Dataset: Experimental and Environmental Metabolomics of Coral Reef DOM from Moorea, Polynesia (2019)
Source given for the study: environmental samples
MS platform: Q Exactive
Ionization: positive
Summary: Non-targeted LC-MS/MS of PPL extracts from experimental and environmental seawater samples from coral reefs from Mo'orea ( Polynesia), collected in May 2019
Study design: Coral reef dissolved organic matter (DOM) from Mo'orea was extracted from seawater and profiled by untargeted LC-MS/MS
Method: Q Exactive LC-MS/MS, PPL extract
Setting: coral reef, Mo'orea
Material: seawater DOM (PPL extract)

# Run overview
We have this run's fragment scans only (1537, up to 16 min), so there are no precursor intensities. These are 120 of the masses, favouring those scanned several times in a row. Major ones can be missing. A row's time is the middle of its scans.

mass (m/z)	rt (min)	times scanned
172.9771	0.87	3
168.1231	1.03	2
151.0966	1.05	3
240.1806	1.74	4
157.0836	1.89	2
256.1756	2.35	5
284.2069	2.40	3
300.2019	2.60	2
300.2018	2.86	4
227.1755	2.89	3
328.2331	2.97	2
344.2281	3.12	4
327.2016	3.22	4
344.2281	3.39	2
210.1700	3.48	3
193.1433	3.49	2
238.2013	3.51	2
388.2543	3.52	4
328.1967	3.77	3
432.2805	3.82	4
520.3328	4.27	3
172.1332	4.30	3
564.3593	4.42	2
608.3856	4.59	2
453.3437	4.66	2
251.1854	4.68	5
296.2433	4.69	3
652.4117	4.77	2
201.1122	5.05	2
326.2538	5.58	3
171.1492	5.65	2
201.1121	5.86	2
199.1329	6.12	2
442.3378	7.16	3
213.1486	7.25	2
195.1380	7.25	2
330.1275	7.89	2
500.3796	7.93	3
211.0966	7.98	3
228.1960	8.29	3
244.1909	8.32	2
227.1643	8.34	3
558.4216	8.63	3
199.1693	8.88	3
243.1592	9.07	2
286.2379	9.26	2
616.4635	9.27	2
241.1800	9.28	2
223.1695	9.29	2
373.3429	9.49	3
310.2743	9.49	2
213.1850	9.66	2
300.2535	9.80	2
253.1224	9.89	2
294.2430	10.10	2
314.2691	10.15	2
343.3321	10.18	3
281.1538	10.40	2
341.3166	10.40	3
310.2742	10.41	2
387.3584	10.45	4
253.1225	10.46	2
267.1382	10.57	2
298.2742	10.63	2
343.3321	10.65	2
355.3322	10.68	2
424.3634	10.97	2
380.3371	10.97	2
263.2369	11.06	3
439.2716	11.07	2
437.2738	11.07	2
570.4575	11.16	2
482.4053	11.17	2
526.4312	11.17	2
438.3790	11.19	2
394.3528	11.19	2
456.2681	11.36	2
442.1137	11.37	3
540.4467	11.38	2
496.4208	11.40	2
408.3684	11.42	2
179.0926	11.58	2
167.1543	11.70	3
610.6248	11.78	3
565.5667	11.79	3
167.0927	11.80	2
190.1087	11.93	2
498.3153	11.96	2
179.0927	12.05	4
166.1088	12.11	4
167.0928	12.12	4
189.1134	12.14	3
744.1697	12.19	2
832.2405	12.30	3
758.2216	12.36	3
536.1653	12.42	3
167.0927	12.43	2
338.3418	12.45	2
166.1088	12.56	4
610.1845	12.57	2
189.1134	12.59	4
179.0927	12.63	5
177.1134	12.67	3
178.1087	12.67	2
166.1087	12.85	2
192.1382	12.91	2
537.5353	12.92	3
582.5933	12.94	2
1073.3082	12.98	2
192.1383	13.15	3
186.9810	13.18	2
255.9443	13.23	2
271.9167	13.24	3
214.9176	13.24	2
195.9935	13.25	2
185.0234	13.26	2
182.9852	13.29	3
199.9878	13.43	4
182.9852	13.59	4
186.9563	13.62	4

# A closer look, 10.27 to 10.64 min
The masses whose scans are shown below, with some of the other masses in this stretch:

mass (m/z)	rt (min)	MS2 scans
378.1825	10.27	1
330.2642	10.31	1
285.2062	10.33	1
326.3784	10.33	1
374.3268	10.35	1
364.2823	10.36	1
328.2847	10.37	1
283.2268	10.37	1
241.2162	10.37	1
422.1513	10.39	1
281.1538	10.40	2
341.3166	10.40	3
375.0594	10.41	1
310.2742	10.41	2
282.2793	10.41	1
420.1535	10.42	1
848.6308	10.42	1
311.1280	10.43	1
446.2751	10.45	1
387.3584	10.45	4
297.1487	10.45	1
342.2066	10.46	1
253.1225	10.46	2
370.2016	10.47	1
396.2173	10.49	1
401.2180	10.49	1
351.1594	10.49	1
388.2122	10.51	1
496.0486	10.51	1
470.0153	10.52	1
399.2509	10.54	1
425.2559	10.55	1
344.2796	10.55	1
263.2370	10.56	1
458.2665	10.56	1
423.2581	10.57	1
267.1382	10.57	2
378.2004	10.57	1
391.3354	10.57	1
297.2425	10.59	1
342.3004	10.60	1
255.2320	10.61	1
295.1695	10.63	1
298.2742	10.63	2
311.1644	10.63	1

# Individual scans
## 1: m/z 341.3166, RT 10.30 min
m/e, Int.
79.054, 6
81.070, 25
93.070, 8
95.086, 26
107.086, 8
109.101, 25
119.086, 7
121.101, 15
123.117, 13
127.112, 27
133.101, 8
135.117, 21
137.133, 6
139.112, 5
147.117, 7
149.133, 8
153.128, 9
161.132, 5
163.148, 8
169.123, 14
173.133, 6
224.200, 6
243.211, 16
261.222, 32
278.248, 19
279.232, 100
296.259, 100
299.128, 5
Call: Tentative composition C20H41N2O2+. Another ion of the same compound would help confirm this.
Peaks:
- 79.054 C6H7+
- 81.070 C6H9+
- 93.070 C7H9+
- 95.086 C7H11+
- 107.086 C8H11+
- 109.101 C8H13+
- 119.086 C9H11+
- 121.101 C9H13+
- 123.117 C9H15+
- 127.112 C8H15O+
- 133.101 C10H13+
- 135.117 C10H15+
- 137.133 C10H17+
- 139.112 C9H15O+
- 147.117 C11H15+
- 149.133 C11H17+
- 153.128 C10H17O+
- 161.132 C12H17+
- 163.148 C12H19+
- 169.123 C10H17O2+
- 173.133 C13H17+
- 224.200 C14H26NO+
- 278.248 C18H32NO+
- 296.259 C18H34NO2+ loss of C2H7N

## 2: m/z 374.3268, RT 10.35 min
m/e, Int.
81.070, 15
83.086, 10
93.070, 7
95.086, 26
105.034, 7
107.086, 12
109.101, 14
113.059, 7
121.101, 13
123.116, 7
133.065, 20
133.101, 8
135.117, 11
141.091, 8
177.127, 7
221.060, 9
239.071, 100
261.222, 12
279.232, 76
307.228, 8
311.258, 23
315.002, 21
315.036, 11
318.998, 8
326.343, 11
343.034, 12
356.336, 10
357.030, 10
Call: Tentative composition C21H44NO4+.
Peaks:
- 81.070 C6H9+
- 83.086 C6H11+
- 93.070 C7H9+
- 95.086 C7H11+
- 105.034 C7H5O+
- 107.086 C8H11+
- 109.101 C8H13+
- 113.059 C6H9O2+
- 121.101 C9H13+
- 123.116 C9H15+
- 133.065 C9H9O+
- 133.101 C10H13+
- 135.117 C10H15+
- 141.091 C8H13O2+
- 177.127 C12H17O+
- 261.222 C18H29O+
- 279.232 C18H31O2+
- 311.258 C19H35O3+

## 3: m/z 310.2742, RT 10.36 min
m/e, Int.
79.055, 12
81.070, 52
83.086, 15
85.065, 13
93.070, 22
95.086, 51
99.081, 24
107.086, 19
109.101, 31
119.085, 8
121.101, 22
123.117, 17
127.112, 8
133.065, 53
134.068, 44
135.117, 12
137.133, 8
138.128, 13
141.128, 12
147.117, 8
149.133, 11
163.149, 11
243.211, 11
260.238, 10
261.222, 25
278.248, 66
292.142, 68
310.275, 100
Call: The ion is C19H36NO2+.
Peaks:
- 79.055 C6H7+
- 81.070 C6H9+
- 83.086 C6H11+
- 85.065 C5H9O+
- 93.070 C7H9+
- 95.086 C7H11+
- 99.081 C6H11O+
- 107.086 C8H11+
- 109.101 C8H13+
- 119.085 C9H11+
- 121.101 C9H13+
- 123.117 C9H15+
- 127.112 C8H15O+
- 133.065 C9H9O+
- 135.117 C10H15+
- 137.133 C10H17+
- 138.128 C9H16N+
- 141.128 C9H17O+
- 147.117 C11H15+
- 149.133 C11H17+
- 163.149 C12H19+
- 243.211 C18H27+
- 260.238 C18H30N+
- 261.222 C18H29O+
- 278.248 C18H32NO+ loss of CH4O
- 310.275 C19H36NO2+ precursor

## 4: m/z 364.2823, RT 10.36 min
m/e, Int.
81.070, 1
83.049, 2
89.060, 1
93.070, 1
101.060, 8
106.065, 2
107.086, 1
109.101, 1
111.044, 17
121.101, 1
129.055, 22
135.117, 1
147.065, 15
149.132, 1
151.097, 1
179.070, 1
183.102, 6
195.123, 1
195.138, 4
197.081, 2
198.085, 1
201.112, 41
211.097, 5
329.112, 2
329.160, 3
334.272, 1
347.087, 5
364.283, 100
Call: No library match. Formula: undetermined. Low-mass fragments fit 129.055 C6H9O3+, 111.044 C6H7O2+.

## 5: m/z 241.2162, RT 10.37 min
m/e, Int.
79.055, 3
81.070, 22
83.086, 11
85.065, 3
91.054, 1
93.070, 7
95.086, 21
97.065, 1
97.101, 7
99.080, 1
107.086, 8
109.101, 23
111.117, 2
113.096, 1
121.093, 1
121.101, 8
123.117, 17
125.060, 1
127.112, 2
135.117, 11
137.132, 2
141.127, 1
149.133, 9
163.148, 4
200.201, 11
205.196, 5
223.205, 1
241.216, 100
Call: The ion is C15H29O2+.
Peaks:
- 79.055 C6H7+
- 81.070 C6H9+
- 83.086 C6H11+
- 85.065 C5H9O+
- 93.070 C7H9+
- 95.086 C7H11+
- 97.101 C7H13+
- 99.080 C6H11O+
- 107.086 C8H11+
- 109.101 C8H13+
- 111.117 C8H15+
- 121.101 C9H13+
- 123.117 C9H15+
- 127.112 C8H15O+
- 137.132 C10H17+
- 163.148 C12H19+
- 205.196 C15H25+ loss of 2 H2O
- 223.205 C15H27O+ loss of H2O
- 241.216 C15H29O2+ precursor

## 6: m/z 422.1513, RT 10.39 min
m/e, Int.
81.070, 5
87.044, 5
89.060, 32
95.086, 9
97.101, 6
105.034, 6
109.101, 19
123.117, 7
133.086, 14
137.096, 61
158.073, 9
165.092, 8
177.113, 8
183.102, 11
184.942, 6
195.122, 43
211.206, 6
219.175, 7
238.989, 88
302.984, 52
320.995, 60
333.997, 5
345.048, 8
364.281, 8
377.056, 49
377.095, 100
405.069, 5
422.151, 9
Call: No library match. Formula: undetermined. Losses from the precursor: C2H7N to 377.095. Low-mass fragments fit 137.096 C9H13O+, 123.117 C9H15+, 109.101 C8H13+, 97.101 C7H13+, 95.086 C7H11+, 89.060 C4H9O2+, 81.070 C6H9+.

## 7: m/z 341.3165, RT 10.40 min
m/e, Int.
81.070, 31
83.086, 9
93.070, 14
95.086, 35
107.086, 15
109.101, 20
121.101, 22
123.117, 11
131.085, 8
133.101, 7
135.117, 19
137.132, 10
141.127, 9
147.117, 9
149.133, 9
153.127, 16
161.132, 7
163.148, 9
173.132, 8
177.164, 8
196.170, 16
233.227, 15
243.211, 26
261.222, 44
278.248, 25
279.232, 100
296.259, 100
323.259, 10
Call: Tentative composition C20H41N2O2+. Another ion of the same compound would help confirm this.
Peaks:
- 81.070 C6H9+
- 83.086 C6H11+
- 93.070 C7H9+
- 95.086 C7H11+
- 107.086 C8H11+
- 109.101 C8H13+
- 121.101 C9H13+
- 123.117 C9H15+
- 131.085 C10H11+
- 133.101 C10H13+
- 135.117 C10H15+
- 137.132 C10H17+
- 141.127 C9H17O+
- 147.117 C11H15+
- 149.133 C11H17+
- 153.127 C10H17O+
- 161.132 C12H17+
- 163.148 C12H19+
- 173.132 C13H17+
- 177.164 C13H21+
- 196.170 C12H22NO+
- 233.227 C17H29+
- 278.248 C18H32NO+
- 296.259 C18H34NO2+ loss of C2H7N

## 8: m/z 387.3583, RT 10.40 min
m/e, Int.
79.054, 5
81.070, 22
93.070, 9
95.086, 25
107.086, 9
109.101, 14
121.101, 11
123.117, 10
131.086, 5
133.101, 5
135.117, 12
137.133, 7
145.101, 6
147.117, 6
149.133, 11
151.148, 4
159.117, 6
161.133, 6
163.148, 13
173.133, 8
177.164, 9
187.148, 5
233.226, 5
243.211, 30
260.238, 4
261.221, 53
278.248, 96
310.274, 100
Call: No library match. Ranked ion formulas (unconfirmed): C22H47N2O3+, score 0.16. Low-mass fragments fit 173.133 C13H17+, 163.148 C12H19+, 161.133 C12H17+, 159.117 C12H15+, 149.133 C11H17+, 147.117 C11H15+, 145.101 C11H13+, 137.133 C10H17+, 135.117 C10H15+, 123.117 C9H15+, 121.101 C9H13+, 109.101 C8H13+, 107.086 C8H11+, 95.086 C7H11+, 93.070 C7H9+, 81.070 C6H9+.

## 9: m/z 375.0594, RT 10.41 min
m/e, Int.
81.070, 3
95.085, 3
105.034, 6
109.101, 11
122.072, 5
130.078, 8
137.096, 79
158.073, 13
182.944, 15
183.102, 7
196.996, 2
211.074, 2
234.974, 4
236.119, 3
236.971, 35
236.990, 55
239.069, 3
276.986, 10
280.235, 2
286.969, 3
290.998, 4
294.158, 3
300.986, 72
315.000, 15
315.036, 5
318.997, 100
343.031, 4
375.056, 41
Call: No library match. Ranked ion formulas (unconfirmed): C16H15N4O3S2+, score 0.08. Losses from the precursor: C4H8 to 318.997. Low-mass fragments fit 137.096 C9H13O+, 109.101 C8H13+.

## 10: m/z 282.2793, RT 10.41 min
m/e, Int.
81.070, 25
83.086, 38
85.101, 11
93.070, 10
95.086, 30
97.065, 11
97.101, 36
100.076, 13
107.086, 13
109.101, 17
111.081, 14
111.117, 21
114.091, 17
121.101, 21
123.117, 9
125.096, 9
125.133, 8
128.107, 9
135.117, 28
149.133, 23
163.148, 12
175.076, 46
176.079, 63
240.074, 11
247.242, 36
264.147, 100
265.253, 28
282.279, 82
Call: The ion is C18H36NO+.
Peaks:
- 81.070 C6H9+
- 83.086 C6H11+
- 85.101 C6H13+
- 93.070 C7H9+
- 95.086 C7H11+
- 97.065 C6H9O+
- 97.101 C7H13+
- 100.076 C5H10NO+
- 107.086 C8H11+
- 109.101 C8H13+
- 111.081 C7H11O+
- 111.117 C8H15+
- 114.091 C6H12NO+
- 121.101 C9H13+
- 123.117 C9H15+
- 125.096 C8H13O+
- 125.133 C9H17+
- 128.107 C7H14NO+
- 135.117 C10H15+
- 149.133 C11H17+
- 247.242 C18H31+ loss of H2O + NH3
- 265.253 C18H33O+ loss of NH3
- 282.279 C18H36NO+ precursor

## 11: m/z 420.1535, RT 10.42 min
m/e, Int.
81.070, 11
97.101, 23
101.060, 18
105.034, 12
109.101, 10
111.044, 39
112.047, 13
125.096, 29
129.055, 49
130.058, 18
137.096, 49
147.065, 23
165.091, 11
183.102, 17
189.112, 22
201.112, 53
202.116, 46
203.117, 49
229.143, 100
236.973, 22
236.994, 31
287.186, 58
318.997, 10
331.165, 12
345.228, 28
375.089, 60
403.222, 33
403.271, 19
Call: Tentative composition C21H23N3NaO5+.

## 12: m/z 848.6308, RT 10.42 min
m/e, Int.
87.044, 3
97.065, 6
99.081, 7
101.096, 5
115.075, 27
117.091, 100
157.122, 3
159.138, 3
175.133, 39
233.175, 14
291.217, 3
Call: [M+NH4]+ of C42H86O15, probably CC(O)COC(C)COC(C)COC(C)COC(C)COC(C)COC(C)COC(C)COC(C)COC(C)COC(C)COC(C)COC(C)COC(C)CO.
Ranked candidates for C42H86O15 [M+NH4]+:
- CC(O)COC(C)COC(C)COC(C)COC(C)COC(C)COC(C)COC(C)COC(C)COC(C)COC(C)COC(C)COC(C)COC(C)CO 78%
- not listed 22%
Peaks:
- 97.065 C6H9O+
- 99.081 C6H11O+
- 101.096 C6H13O+
- 115.075 C6H11O2+
- 117.091 C6H13O2+
- 175.133 C9H19O3+
- 233.175 C12H25O4+

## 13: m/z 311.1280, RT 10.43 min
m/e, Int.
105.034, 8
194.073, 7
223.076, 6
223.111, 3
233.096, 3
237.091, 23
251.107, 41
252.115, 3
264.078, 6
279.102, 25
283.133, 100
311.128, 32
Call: The ion is C19H19O4+.
Peaks:
- 105.034 C7H5O+
- 223.076 C15H11O2+ loss of C4H8O2
- 237.091 C16H13O2+ loss of C3H6O2
- 251.107 C17H15O2+ loss of C2H4O2
- 279.102 C18H15O3+ loss of CH4O
- 283.133 C18H19O3+ loss of CO
- 311.128 C19H19O4+ precursor

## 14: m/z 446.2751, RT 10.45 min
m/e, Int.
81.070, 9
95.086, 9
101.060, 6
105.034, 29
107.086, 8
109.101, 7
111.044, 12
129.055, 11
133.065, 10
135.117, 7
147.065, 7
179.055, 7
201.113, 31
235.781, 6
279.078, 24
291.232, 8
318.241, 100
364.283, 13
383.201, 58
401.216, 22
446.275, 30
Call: C22H40NO8+; most likely C22H36O8 as [M+NH4]+. No structure assigned. A better scan would help confirm this.
Peaks:
- 81.070 C6H9+
- 95.086 C7H11+
- 101.060 C5H9O2+
- 105.034 C7H5O+
- 107.086 C8H11+
- 109.101 C8H13+
- 111.044 C6H7O2+
- 129.055 C6H9O3+
- 133.065 C9H9O+
- 135.117 C10H15+
- 147.065 C6H11O4+
- 179.055 C6H11O6+
- 201.113 C10H17O4+
- 291.232 C19H31O2+
- 401.216 C20H33O8+ loss of C2H7N
- 446.275 C22H40NO8+ precursor

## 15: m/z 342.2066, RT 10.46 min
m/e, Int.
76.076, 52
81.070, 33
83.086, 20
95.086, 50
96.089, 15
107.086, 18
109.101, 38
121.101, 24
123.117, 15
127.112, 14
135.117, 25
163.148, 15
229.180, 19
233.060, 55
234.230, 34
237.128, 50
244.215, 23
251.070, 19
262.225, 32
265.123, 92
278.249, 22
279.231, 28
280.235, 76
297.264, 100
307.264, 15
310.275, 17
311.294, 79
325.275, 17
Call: Tentative composition C21H28NO3+. A better scan would help confirm this.

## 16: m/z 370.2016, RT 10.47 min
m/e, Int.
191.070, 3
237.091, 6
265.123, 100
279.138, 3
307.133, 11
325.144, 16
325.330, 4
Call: The ion is C22H28NO4+.
Peaks:
- 237.091 C16H13O2+
- 265.123 C18H17O2+
- 307.133 C20H19O3+
- 325.144 C20H21O4+ loss of C2H7N

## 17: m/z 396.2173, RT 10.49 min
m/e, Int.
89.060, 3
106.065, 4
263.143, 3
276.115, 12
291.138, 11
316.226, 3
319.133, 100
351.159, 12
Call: The ion is C24H30NO4+.
Peaks:
- 276.115 C19H16O2+•
- 291.138 C20H19O2+
- 319.133 C21H19O3+
- 351.159 C22H23O4+ loss of C2H7N

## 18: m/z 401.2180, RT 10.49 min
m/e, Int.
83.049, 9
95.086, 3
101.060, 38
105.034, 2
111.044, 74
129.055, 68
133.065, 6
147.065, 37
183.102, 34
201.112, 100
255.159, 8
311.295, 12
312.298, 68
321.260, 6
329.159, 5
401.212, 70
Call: Possibly a dimer of the ion at 201.112. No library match. Ranked ion formulas (unconfirmed): C20H33O8+, score 0.47. Low-mass fragments fit 111.044 C6H7O2+, 101.060 C5H9O2+, 83.049 C5H7O+.

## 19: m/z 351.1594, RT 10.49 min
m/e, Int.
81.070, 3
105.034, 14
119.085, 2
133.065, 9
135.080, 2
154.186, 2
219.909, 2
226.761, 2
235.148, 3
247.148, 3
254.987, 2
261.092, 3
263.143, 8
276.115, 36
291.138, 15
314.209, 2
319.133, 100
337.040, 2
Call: Tentative composition C22H23O4+.
Peaks:
- 105.034 C7H5O+
- 133.065 C9H9O+
- 263.143 C19H19O+ loss of C3H4O3
- 276.115 C19H16O2+•
- 291.138 C20H19O2+ loss of C2H4O2
- 319.133 C21H19O3+ loss of CH4O

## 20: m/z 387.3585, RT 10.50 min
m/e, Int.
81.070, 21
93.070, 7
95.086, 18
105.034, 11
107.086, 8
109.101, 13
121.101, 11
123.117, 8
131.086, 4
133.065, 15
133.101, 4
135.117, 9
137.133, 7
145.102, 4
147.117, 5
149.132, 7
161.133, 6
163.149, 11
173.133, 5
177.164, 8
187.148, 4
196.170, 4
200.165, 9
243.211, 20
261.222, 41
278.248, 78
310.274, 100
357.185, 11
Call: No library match. Ranked ion formulas (unconfirmed): C22H47N2O3+, score 0.18. Low-mass fragments fit 173.133 C13H17+, 163.149 C12H19+, 161.133 C12H17+, 149.132 C11H17+, 137.133 C10H17+, 135.117 C10H15+, 123.117 C9H15+, 121.101 C9H13+, 109.101 C8H13+, 107.086 C8H11+, 95.086 C7H11+, 93.070 C7H9+, 81.070 C6H9+.

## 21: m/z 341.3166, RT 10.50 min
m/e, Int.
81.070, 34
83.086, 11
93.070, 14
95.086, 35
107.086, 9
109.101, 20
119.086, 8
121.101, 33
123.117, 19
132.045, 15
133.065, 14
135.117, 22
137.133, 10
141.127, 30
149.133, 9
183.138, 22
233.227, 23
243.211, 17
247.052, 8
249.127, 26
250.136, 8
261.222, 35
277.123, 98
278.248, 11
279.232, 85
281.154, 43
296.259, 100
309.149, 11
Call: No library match. Formula: undetermined. Losses from the precursor: C2H7N to 296.259. Low-mass fragments fit 149.133 C11H17+, 137.133 C10H17+, 135.117 C10H15+, 123.117 C9H15+, 121.101 C9H13+, 119.086 C9H11+, 109.101 C8H13+, 107.086 C8H11+, 95.086 C7H11+, 93.070 C7H9+, 83.086 C6H11+, 81.070 C6H9+.

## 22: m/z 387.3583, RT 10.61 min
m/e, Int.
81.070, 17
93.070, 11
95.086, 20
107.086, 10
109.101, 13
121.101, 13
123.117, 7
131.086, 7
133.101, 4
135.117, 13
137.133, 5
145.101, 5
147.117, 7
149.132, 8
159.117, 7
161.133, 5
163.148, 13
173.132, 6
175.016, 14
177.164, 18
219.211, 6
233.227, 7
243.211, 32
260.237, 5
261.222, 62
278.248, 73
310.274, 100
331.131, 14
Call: Tentative composition C22H47N2O3+. Another ion of the same compound would help confirm this.
Peaks:
- 81.070 C6H9+
- 93.070 C7H9+
- 95.086 C7H11+
- 107.086 C8H11+
- 109.101 C8H13+
- 121.101 C9H13+
- 123.117 C9H15+
- 131.086 C10H11+
- 133.101 C10H13+
- 135.117 C10H15+
- 137.133 C10H17+
- 145.101 C11H13+
- 147.117 C11H15+
- 149.132 C11H17+
- 159.117 C12H15+
- 161.133 C12H17+
- 163.148 C12H19+
- 173.132 C13H17+
- 177.164 C13H21+
- 310.274 C19H36NO2+

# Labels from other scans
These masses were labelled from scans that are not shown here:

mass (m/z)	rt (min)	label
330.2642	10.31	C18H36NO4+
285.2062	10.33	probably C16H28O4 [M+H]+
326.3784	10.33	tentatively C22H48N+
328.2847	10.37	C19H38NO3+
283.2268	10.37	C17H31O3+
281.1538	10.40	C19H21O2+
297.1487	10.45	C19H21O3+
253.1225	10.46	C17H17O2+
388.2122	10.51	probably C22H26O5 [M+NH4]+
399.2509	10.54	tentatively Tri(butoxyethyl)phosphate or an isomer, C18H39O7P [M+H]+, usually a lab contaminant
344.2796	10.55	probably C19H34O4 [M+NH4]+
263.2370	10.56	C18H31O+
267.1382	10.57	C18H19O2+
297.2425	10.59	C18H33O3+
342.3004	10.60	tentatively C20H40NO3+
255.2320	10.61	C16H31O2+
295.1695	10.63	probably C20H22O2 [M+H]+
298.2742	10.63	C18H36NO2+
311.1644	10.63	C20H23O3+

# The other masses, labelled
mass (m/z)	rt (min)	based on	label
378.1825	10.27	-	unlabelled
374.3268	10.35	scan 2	tentatively C21H44NO4+
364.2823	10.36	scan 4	unlabelled
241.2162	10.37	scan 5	C15H29O2+
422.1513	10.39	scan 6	unlabelled
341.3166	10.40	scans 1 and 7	tentatively C20H41N2O2+
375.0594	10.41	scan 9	unlabelled
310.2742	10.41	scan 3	C19H36NO2+
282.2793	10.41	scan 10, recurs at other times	C18H36NO+ (perhaps background, or a peak's tail)
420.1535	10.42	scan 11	tentatively C21H23N3NaO5+
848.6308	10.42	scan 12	likely CC(O)COC(C)COC(C)COC(C)COC(C)COC(C)COC(C)COC(C)COC(C)COC(C)COC(C)COC(C)COC(C)COC(C)CO, C42H86O15 [M+NH4]+, usually a lab contaminant
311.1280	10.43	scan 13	C19H19O4+
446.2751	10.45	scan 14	probably C22H36O8 [M+NH4]+
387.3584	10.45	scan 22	tentatively C22H47N2O3+
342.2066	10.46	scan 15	tentatively C21H28NO3+
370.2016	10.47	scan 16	C22H28NO4+
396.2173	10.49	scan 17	C24H30NO4+
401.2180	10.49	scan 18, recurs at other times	unlabelled (perhaps background, or a peak's tail)
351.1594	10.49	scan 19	tentatively C22H23O4+
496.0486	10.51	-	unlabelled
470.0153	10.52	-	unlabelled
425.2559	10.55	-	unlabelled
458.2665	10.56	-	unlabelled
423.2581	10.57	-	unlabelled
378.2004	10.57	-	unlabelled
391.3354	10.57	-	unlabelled